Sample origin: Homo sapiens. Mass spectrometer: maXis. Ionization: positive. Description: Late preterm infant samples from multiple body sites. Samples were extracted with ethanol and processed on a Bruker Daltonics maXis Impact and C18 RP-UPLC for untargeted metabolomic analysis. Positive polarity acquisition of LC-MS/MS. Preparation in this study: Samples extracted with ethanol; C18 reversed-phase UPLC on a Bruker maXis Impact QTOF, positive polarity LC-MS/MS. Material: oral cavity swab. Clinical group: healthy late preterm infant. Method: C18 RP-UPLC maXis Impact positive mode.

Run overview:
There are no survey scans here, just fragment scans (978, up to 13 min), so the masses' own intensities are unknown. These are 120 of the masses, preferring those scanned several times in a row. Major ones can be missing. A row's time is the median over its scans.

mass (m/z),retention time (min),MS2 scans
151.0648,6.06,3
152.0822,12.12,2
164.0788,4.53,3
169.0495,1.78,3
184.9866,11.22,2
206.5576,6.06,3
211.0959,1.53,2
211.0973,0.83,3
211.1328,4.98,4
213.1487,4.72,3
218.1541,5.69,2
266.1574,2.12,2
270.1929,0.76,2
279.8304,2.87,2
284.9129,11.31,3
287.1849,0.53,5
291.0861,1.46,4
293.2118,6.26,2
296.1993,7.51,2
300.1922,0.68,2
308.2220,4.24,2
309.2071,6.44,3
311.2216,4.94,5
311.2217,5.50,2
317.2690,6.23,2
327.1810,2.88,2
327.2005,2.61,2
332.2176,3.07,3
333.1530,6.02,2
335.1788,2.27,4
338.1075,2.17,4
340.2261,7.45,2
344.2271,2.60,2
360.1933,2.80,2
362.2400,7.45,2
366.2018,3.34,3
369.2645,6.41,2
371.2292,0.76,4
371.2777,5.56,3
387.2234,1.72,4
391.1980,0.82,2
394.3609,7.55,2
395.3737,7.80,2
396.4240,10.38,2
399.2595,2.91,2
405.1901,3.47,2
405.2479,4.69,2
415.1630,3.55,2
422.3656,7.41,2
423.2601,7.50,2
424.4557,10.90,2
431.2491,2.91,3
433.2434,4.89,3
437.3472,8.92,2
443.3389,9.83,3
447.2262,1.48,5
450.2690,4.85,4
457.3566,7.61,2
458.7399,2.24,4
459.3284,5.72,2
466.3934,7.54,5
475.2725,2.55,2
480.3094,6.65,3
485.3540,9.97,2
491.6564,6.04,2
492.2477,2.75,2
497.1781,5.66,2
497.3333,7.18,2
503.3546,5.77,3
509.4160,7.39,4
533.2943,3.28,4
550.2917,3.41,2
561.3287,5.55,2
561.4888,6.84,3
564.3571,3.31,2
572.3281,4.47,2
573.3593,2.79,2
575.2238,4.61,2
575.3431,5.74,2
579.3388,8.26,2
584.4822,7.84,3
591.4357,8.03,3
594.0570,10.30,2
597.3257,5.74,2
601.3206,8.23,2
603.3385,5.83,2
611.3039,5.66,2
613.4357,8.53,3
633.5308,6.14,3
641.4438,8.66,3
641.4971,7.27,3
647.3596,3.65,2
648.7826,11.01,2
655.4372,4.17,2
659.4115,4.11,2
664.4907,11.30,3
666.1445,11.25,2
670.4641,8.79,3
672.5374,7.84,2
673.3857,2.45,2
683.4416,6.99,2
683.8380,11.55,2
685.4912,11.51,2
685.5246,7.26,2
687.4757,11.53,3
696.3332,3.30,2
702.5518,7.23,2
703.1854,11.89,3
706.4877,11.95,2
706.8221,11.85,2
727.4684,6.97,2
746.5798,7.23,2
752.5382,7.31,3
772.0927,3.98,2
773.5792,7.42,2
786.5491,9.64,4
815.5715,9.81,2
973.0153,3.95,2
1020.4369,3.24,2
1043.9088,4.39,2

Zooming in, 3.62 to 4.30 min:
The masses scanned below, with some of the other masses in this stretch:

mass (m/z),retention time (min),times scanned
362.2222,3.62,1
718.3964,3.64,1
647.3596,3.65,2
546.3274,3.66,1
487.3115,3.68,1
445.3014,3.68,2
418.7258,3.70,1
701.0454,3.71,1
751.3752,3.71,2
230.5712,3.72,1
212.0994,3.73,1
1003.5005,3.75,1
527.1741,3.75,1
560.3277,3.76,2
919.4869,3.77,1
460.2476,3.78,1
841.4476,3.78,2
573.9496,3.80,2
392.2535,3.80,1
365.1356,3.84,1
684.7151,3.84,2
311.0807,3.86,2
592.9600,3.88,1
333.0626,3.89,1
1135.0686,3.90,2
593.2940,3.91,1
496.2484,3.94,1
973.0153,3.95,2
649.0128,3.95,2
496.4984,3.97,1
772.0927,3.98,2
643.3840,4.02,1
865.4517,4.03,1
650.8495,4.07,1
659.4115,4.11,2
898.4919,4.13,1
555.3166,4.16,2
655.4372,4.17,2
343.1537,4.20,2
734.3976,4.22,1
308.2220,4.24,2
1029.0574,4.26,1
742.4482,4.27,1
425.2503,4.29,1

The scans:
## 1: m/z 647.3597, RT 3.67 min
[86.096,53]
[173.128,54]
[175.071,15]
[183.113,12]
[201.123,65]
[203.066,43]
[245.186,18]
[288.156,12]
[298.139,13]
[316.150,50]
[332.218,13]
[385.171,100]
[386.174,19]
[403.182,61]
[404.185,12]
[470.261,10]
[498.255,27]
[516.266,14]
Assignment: [M+H]+ of C28H50N6O11; a weak lead is CCC(C)C(NC(=O)C(CC(=O)O)NC(=O)C(N)CO)C(=O)NC(CO)C(=O)NC(CC(C)C)C(=O)NC(CC(C)C)C(=O)O or something close to it.
Peak formulas, by exact mass: 403.182 C16H27N4O8+; 332.218 C15H30N3O5+; 316.150 C13H22N3O6+; 298.139 C13H20N3O5+; 288.156 C12H22N3O5+; 245.186 C12H25N2O3+; 201.123 C9H17N2O3+; 183.113 C9H15N2O2+; 173.128 C8H17N2O2+; 86.096 C5H12N+

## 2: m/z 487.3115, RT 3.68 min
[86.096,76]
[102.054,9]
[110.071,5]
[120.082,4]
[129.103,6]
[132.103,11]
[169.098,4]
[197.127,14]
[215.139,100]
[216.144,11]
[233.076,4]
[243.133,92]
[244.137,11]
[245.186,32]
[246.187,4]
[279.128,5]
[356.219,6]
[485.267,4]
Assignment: C23H43N4O7+; most likely C23H42N4O7 as [M+H]+. No structure assigned.
Peak formulas, by exact mass: 279.128 C9H19N4O6+; 245.186 C12H25N2O3+; 243.133 C11H19N2O4+; 215.139 C10H19N2O3+; 197.127 C10H17N2O2+; 132.103 C6H14NO2+; 129.103 C6H13N2O+; 110.071 C5H8N3+; 102.054 C4H8NO2+; 86.096 C5H12N+

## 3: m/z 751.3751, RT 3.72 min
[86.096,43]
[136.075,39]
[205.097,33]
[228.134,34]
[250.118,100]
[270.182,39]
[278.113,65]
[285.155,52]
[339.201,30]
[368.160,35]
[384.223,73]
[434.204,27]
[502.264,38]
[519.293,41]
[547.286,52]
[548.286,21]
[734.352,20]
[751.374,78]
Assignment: C37H51N8O9+; most likely C37H50N8O9 as [M+H]+. No structure assigned.
Peak formulas, by exact mass: 751.374 C37H51N8O9+ (precursor); 734.352 C37H48N7O9+ (loss of NH3); 270.182 C13H24N3O3+; 250.118 C12H16N3O3+; 228.134 C10H18N3O3+; 205.097 C11H13N2O2+; 136.075 C8H10NO+; 86.096 C5H12N+

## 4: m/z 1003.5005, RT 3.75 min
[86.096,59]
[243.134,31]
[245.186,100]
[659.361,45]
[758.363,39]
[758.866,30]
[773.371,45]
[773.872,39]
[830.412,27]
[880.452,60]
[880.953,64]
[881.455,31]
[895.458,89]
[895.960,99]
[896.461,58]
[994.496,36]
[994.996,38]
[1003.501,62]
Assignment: Fragments with one fitting formula: 86.096 C5H12N+. Often a marker: 86.096 (leucine or isoleucine immonium); isomers are possible. Formula: undetermined. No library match.

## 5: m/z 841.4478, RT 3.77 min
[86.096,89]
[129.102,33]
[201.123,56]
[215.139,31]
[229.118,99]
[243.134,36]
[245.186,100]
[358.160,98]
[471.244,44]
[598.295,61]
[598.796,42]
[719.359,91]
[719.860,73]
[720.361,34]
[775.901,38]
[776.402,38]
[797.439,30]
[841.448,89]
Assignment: Fragments with one fitting formula: 86.096 C5H12N+. Often a marker: 86.096 (leucine or isoleucine immonium); isomers are possible. Formula: undetermined. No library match.

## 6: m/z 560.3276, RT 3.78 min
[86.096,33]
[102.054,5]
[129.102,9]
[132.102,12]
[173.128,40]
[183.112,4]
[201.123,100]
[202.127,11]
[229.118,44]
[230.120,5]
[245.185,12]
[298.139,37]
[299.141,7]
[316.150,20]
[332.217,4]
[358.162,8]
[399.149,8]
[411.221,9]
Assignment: C25H46N5O9+; most likely C25H45N5O9 as [M+H]+. No structure assigned. Class: Carboxylic acids and derivatives.
Peak formulas, by exact mass: 411.221 C19H31N4O6+; 358.162 C15H24N3O7+; 332.217 C15H30N3O5+; 316.150 C13H22N3O6+; 298.139 C13H20N3O5+; 245.185 C12H25N2O3+; 229.118 C10H17N2O4+; 201.123 C9H17N2O3+; 173.128 C8H17N2O2+; 132.102 C6H14NO2+; 129.102 C6H13N2O+; 102.054 C4H8NO2+; 86.096 C5H12N+

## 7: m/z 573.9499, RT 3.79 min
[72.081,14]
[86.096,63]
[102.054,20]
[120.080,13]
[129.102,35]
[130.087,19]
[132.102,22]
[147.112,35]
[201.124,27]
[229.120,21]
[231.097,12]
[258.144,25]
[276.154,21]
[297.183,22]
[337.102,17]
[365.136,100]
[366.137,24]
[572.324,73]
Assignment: Fragments with one fitting formula: 102.054 C4H8NO2+, 86.096 C5H12N+, 72.081 C4H10N+. Often a marker: 86.096 (leucine or isoleucine immonium); isomers are possible. Formula: undetermined. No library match.

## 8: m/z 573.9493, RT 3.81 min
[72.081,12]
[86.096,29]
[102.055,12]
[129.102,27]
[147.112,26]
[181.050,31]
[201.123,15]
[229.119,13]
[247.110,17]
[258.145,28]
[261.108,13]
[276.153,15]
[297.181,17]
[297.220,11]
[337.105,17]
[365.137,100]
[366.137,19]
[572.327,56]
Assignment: Fragments with one fitting formula: 102.055 C4H8NO2+, 86.096 C5H12N+, 72.081 C4H10N+. Often a marker: 86.096 (leucine or isoleucine immonium); isomers are possible. Formula: undetermined. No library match.

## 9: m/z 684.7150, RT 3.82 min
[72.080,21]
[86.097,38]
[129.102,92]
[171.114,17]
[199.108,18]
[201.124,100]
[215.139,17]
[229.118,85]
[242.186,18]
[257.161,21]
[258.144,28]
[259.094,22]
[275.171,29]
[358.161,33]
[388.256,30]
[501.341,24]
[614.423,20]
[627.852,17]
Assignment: Fragments with one fitting formula: 86.097 C5H12N+, 72.080 C4H10N+. Often a marker: 86.097 (leucine or isoleucine immonium); isomers are possible. Formula: undetermined. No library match.

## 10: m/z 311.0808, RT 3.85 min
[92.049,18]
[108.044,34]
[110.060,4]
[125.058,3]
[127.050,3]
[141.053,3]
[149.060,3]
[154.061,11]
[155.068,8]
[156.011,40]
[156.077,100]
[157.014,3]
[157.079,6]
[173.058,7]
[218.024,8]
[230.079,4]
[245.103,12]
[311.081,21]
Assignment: [M+H]+ of C12H14N4O4S, probably Sulfadimethoxine, COc1cc(NS(=O)(=O)c2ccc(N)cc2)nc(OC)n1.
Ranked candidates for C12H14N4O4S [M+H]+: Sulfadimethoxine, COc1cc(NS(=O)(=O)c2ccc(N)cc2)nc(OC)n1 79%; sulphamoprine, COc1cc(OC)nc(NS(=O)(=O)c2ccc(N)cc2)n1 9%; Sulfadoxine, COc1ncnc(NS(=O)(=O)c2ccc(N)cc2)c1OC 5%; not listed 7%
Peak formulas, by exact mass: 311.081 C12H15N4O4S+ (precursor); 245.103 C12H13N4O2+ (loss of H2O2S); 218.024 C6H8N3O4S+ from *S(=O)(=O)Nc1cc(OC)nc(OC)n1; 156.077 C6H10N3O2+ from *Nc1cc(OC)nc(OC)n1; 156.011 C6H6NO2S+ from *S(=O)(=O)c1ccc(N)cc1; 154.061 C6H8N3O2+ from *Nc1cc(OC)nc(OC)n1; 108.044 C6H6NO+; 92.049 C6H6N+ from *c1ccc(N)cc1

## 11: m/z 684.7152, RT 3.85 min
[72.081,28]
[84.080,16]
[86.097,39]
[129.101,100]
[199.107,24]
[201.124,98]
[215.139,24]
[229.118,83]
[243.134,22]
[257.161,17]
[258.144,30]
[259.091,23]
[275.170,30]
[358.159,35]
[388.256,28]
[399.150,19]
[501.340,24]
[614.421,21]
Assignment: Fragments with one fitting formula: 86.097 C5H12N+, 84.080 C5H10N+, 72.081 C4H10N+. Often a marker: 86.097 (leucine or isoleucine immonium), 84.080 (lysine or pipecolate immonium); isomers are possible. Formula: undetermined. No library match.

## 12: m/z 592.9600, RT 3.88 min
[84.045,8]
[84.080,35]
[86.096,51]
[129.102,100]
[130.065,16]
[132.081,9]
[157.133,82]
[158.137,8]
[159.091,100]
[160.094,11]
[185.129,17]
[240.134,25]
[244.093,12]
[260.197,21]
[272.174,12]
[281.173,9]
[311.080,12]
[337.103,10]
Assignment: Fragments with one fitting formula: 132.081 C9H10N+, 86.096 C5H12N+, 84.080 C5H10N+, 84.045 C4H6NO+. Often a marker: 86.096 (leucine or isoleucine immonium), 84.080 (lysine or pipecolate immonium); isomers are possible. Formula: undetermined. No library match.

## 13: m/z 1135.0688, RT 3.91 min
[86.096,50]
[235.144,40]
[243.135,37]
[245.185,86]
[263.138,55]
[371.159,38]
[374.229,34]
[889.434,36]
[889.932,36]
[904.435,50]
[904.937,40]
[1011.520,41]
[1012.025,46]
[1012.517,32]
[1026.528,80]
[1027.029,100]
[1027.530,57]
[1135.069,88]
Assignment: Fragments with one fitting formula: 86.096 C5H12N+. Often a marker: 86.096 (leucine or isoleucine immonium); isomers are possible. Formula: undetermined. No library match.

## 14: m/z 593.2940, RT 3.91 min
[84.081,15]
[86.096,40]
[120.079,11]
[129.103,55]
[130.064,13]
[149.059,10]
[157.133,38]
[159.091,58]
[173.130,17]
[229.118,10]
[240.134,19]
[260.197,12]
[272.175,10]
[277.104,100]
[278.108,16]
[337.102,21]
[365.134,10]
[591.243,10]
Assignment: Fragments with one fitting formula: 86.096 C5H12N+, 84.081 C5H10N+. Often a marker: 86.096 (leucine or isoleucine immonium); isomers are possible. Formula: undetermined. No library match.

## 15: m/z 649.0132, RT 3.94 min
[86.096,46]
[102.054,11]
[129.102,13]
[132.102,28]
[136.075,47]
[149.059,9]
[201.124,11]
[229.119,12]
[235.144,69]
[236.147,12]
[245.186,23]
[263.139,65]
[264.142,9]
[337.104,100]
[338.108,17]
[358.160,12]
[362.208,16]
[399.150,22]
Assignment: Fragments with one fitting formula: 102.054 C4H8NO2+, 86.096 C5H12N+. Often a marker: 86.096 (leucine or isoleucine immonium); isomers are possible. Formula: undetermined. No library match.

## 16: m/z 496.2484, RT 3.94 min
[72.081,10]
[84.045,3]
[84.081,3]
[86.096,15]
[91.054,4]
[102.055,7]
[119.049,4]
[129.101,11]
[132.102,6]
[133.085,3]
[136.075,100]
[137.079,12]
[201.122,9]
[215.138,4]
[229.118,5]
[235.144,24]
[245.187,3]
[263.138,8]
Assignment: Fragments with one fitting formula: 102.055 C4H8NO2+, 86.096 C5H12N+, 72.081 C4H10N+. Often a marker: 86.096 (leucine or isoleucine immonium); isomers are possible. Formula: undetermined. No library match.

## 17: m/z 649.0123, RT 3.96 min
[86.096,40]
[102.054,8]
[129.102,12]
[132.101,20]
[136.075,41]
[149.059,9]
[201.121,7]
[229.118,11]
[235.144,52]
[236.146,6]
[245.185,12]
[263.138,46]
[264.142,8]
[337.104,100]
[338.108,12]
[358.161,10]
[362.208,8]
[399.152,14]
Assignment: Fragments with one fitting formula: 102.054 C4H8NO2+, 86.096 C5H12N+. Often a marker: 86.096 (leucine or isoleucine immonium); isomers are possible. Formula: undetermined. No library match.

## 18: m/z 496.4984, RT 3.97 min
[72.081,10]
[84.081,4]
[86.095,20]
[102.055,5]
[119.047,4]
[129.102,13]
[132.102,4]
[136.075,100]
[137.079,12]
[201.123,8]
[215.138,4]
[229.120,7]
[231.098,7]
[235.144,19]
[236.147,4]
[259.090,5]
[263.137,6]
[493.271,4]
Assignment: Fragments with one fitting formula: 86.095 C5H12N+, 72.081 C4H10N+. Often a marker: 86.095 (leucine or isoleucine immonium); isomers are possible. Formula: undetermined. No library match.

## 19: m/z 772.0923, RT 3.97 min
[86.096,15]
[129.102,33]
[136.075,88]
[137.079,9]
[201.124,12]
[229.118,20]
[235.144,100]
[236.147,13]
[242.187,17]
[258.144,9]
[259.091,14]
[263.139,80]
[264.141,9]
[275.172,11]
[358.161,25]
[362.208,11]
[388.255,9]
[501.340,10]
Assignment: Fragments with one fitting formula: 86.096 C5H12N+. Formula: undetermined. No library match.

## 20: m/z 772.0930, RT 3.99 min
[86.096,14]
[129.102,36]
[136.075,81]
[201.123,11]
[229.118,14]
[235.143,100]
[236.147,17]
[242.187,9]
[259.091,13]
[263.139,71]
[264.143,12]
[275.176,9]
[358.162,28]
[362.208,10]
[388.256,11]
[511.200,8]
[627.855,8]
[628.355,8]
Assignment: Fragments with one fitting formula: 86.096 C5H12N+. Formula: undetermined. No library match.

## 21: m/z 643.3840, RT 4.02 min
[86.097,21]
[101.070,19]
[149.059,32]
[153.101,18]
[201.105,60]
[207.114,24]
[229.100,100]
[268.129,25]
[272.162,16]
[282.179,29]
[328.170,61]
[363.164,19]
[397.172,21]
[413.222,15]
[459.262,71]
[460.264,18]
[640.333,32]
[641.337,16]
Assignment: Fragments with one fitting formula: 101.070 C4H9N2O+, 86.097 C5H12N+. Often a marker: 86.097 (leucine or isoleucine immonium); isomers are possible. Formula: undetermined. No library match.

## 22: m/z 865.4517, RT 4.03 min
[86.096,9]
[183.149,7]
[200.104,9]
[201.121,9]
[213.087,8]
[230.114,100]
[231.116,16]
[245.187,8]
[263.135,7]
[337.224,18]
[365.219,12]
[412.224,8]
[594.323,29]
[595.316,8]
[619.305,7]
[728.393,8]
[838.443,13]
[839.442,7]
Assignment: Mass differences fit HCN to 838.443. Fragments with one fitting formula: 86.096 C5H12N+. Formula: undetermined. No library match.

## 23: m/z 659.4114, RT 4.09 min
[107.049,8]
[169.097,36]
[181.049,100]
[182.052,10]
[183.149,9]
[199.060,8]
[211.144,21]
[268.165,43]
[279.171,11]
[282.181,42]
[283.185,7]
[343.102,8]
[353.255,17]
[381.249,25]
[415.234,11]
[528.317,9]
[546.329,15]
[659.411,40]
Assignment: C34H55N6O7+; most likely C34H54N6O7 as [M+H]+. No structure assigned.
Peak formulas, by exact mass: 659.411 C34H55N6O7+ (precursor); 415.234 C22H31N4O4+; 282.181 C14H24N3O3+; 279.171 C15H23N2O3+; 268.165 C13H22N3O3+; 211.144 C11H19N2O2+; 183.149 C10H19N2O+; 169.097 C8H13N2O2+; 107.049 C7H7O+

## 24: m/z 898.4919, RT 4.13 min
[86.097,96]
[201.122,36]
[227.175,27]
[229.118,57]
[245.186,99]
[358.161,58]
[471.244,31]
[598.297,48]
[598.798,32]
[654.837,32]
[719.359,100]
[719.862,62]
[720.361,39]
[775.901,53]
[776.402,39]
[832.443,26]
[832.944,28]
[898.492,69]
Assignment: Fragments with one fitting formula: 86.097 C5H12N+. Often a marker: 86.097 (leucine or isoleucine immonium); isomers are possible. Formula: undetermined. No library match.

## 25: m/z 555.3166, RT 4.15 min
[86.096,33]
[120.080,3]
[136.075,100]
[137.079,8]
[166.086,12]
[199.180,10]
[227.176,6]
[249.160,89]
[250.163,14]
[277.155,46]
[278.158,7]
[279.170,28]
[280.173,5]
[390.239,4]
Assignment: C30H43N4O6+; most likely C30H42N4O6 as [M+H]+. No structure assigned.
Peak formulas, by exact mass: 279.170 C15H23N2O3+; 277.155 C15H21N2O3+; 249.160 C14H21N2O2+; 227.176 C12H23N2O2+; 199.180 C11H23N2O+; 166.086 C9H12NO2+; 136.075 C8H10NO+; 86.096 C5H12N+

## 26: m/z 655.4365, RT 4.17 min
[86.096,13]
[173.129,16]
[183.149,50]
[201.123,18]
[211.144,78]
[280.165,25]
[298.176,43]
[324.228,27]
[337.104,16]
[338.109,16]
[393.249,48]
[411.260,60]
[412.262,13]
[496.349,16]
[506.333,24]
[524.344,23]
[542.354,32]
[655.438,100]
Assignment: C32H59N6O8+; most likely C32H58N6O8 as [M+H]+. No structure assigned.
Peak formulas, by exact mass: 655.438 C32H59N6O8+ (precursor); 411.260 C20H35N4O5+; 338.109 C13H16N5O6+; 324.228 C17H30N3O3+; 298.176 C14H24N3O4+; 280.165 C14H22N3O3+; 211.144 C11H19N2O2+; 201.123 C9H17N2O3+; 183.149 C10H19N2O+; 173.129 C8H17N2O2+; 86.096 C5H12N+

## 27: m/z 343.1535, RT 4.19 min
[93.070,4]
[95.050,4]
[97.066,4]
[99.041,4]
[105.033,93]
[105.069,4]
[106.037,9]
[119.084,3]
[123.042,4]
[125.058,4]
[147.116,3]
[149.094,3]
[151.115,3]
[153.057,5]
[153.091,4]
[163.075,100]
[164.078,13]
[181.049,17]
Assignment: [M+H]+ of C20H22O5; best candidate, uncertain: Di(propylene glycol) dibenzoate, CC(COCC(C)OC(=O)c1ccccc1)OC(=O)c1ccccc1.
Ranked candidates for C20H22O5 [M+H]+: Di(propylene glycol) dibenzoate, CC(COCC(C)OC(=O)c1ccccc1)OC(=O)c1ccccc1 58%; 2-(2-benzoyloxypropoxy)propyl benzoate, CC(COC(=O)c1ccccc1)OCC(C)OC(=O)c1ccccc1 11%; 3-(3-benzoyloxypropoxy)propyl benzoate, O=C(OCCCOCCCOC(=O)c1ccccc1)c1ccccc1 10%; 2-(1-benzoyloxypropan-2-yloxy)propyl benzoate, CC(COC(=O)c1ccccc1)OC(C)COC(=O)c1ccccc1 9%; not listed 12%
Peak formulas, by exact mass: 181.049 C9H9O4+; 163.075 C10H11O2+; 153.091 C9H13O2+; 125.058 C7H9O2+; 105.033 C7H5O+; 97.066 C6H9O+; 95.050 C6H7O+; 93.070 C7H9+

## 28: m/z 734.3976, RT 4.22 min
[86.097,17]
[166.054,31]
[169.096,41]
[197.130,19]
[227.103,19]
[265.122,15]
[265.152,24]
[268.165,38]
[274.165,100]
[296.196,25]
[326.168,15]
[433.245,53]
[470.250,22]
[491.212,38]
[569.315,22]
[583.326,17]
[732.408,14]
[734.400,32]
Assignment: Fragments with one fitting formula: 86.097 C5H12N+. Often a marker: 86.097 (leucine or isoleucine immonium); isomers are possible. Formula: undetermined. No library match.

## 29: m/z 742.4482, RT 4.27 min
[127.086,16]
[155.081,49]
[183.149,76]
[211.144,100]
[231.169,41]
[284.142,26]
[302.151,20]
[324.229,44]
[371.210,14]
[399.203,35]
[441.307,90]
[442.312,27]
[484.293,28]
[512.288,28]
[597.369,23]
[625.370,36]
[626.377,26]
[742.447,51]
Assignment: [M+H]+ of C38H59N7O8; a weak lead is CCC(C)C(NC(=O)C(NC(=O)C1CCCN1C(=O)C(Cc1ccccc1)NC(=O)C1CCCN1C(=O)CN)C(C)CC)C(=O)NC(C(=O)O)C(C)C or something close to it.
Ranked candidates for C38H59N7O8 [M+H]+: CCC(C)C(NC(=O)C(NC(=O)C1CCCN1C(=O)C(Cc1ccccc1)NC(=O)C1CCCN1C(=O)CN)C(C)CC)C(=O)NC(C(=O)O)C(C)C 42%; CCC(C)C(NC(=O)C1CCCN1C(=O)C(Cc1ccccc1)NC(=O)C1CCCN1C(=O)CN)C(=O)NC(CC(C)C)C(=O)NC(C(=O)O)C(C)C 12%; not listed 46%
Peak formulas, by exact mass: 742.447 C38H60N7O8+ (precursor); 512.288 C27H38N5O5+; 284.142 C21H18N+; 211.144 C11H19N2O2+; 183.149 C10H19N2O+; 155.081 C7H11N2O2+; 127.086 C6H11N2O+

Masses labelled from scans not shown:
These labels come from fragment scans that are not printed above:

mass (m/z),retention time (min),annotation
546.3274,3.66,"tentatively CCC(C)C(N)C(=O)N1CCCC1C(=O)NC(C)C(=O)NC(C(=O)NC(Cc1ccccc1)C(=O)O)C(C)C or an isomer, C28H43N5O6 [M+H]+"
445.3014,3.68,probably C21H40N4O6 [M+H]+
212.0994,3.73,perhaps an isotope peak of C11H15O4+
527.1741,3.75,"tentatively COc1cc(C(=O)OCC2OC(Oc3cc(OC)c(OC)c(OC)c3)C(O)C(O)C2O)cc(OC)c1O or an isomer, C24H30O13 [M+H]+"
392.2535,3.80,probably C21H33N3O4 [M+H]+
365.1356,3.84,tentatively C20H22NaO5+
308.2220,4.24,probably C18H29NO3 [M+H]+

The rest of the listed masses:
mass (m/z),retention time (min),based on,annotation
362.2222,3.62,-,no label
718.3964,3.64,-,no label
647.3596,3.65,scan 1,"tentatively CCC(C)C(NC(=O)C(CC(=O)O)NC(=O)C(N)CO)C(=O)NC(CO)C(=O)NC(CC(C)C)C(=O)NC(CC(C)C)C(=O)O or an isomer, C28H50N6O11 [M+H]+"
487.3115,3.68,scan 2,probably C23H42N4O7 [M+H]+
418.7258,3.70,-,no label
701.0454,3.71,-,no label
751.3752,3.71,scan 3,probably C37H50N8O9 [M+H]+
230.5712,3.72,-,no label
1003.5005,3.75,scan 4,no label
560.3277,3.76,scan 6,probably C25H45N5O9 [M+H]+
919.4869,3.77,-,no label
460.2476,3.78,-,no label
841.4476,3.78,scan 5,no label
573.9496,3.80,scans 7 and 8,no label
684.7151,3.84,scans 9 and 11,no label
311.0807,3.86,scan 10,"likely Sulfadimethoxine, C12H14N4O4S [M+H]+, often an added standard"
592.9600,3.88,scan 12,no label
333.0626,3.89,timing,"probably [M+Na]+ of the molecule that gives 311.0807 (likely Sulfadimethoxine), often an added standard"
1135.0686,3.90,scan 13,no label
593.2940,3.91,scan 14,no label
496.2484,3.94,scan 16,no label
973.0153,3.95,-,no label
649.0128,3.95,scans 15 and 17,no label
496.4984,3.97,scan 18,no label
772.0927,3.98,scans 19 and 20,no label
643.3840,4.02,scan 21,no label
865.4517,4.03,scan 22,no label
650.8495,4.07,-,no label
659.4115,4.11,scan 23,probably C34H54N6O7 [M+H]+
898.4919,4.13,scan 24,no label
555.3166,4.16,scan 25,probably C30H42N4O6 [M+H]+
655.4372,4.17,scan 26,probably C32H58N6O8 [M+H]+
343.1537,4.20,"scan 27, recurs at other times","tentatively Di(propylene glycol) dibenzoate, C20H22O5 [M+H]+, usually a lab contaminant (perhaps background, or a peak's tail)"
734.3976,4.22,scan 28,no label
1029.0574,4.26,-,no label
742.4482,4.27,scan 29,"tentatively CCC(C)C(NC(=O)C(NC(=O)C1CCCN1C(=O)C(Cc1ccccc1)NC(=O)C1CCCN1C(=O)CN)C(C)CC)C(=O)NC(C(=O)O)C(C)C or an isomer, C38H59N7O8 [M+H]+"
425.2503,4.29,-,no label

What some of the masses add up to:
- At 3.86 min, 2 masses probably come from one molecule, likely Sulfadimethoxine (C12H14N4O4S), often an added standard: 311.0807 [M+H]+ and 333.0626 [M+Na]+.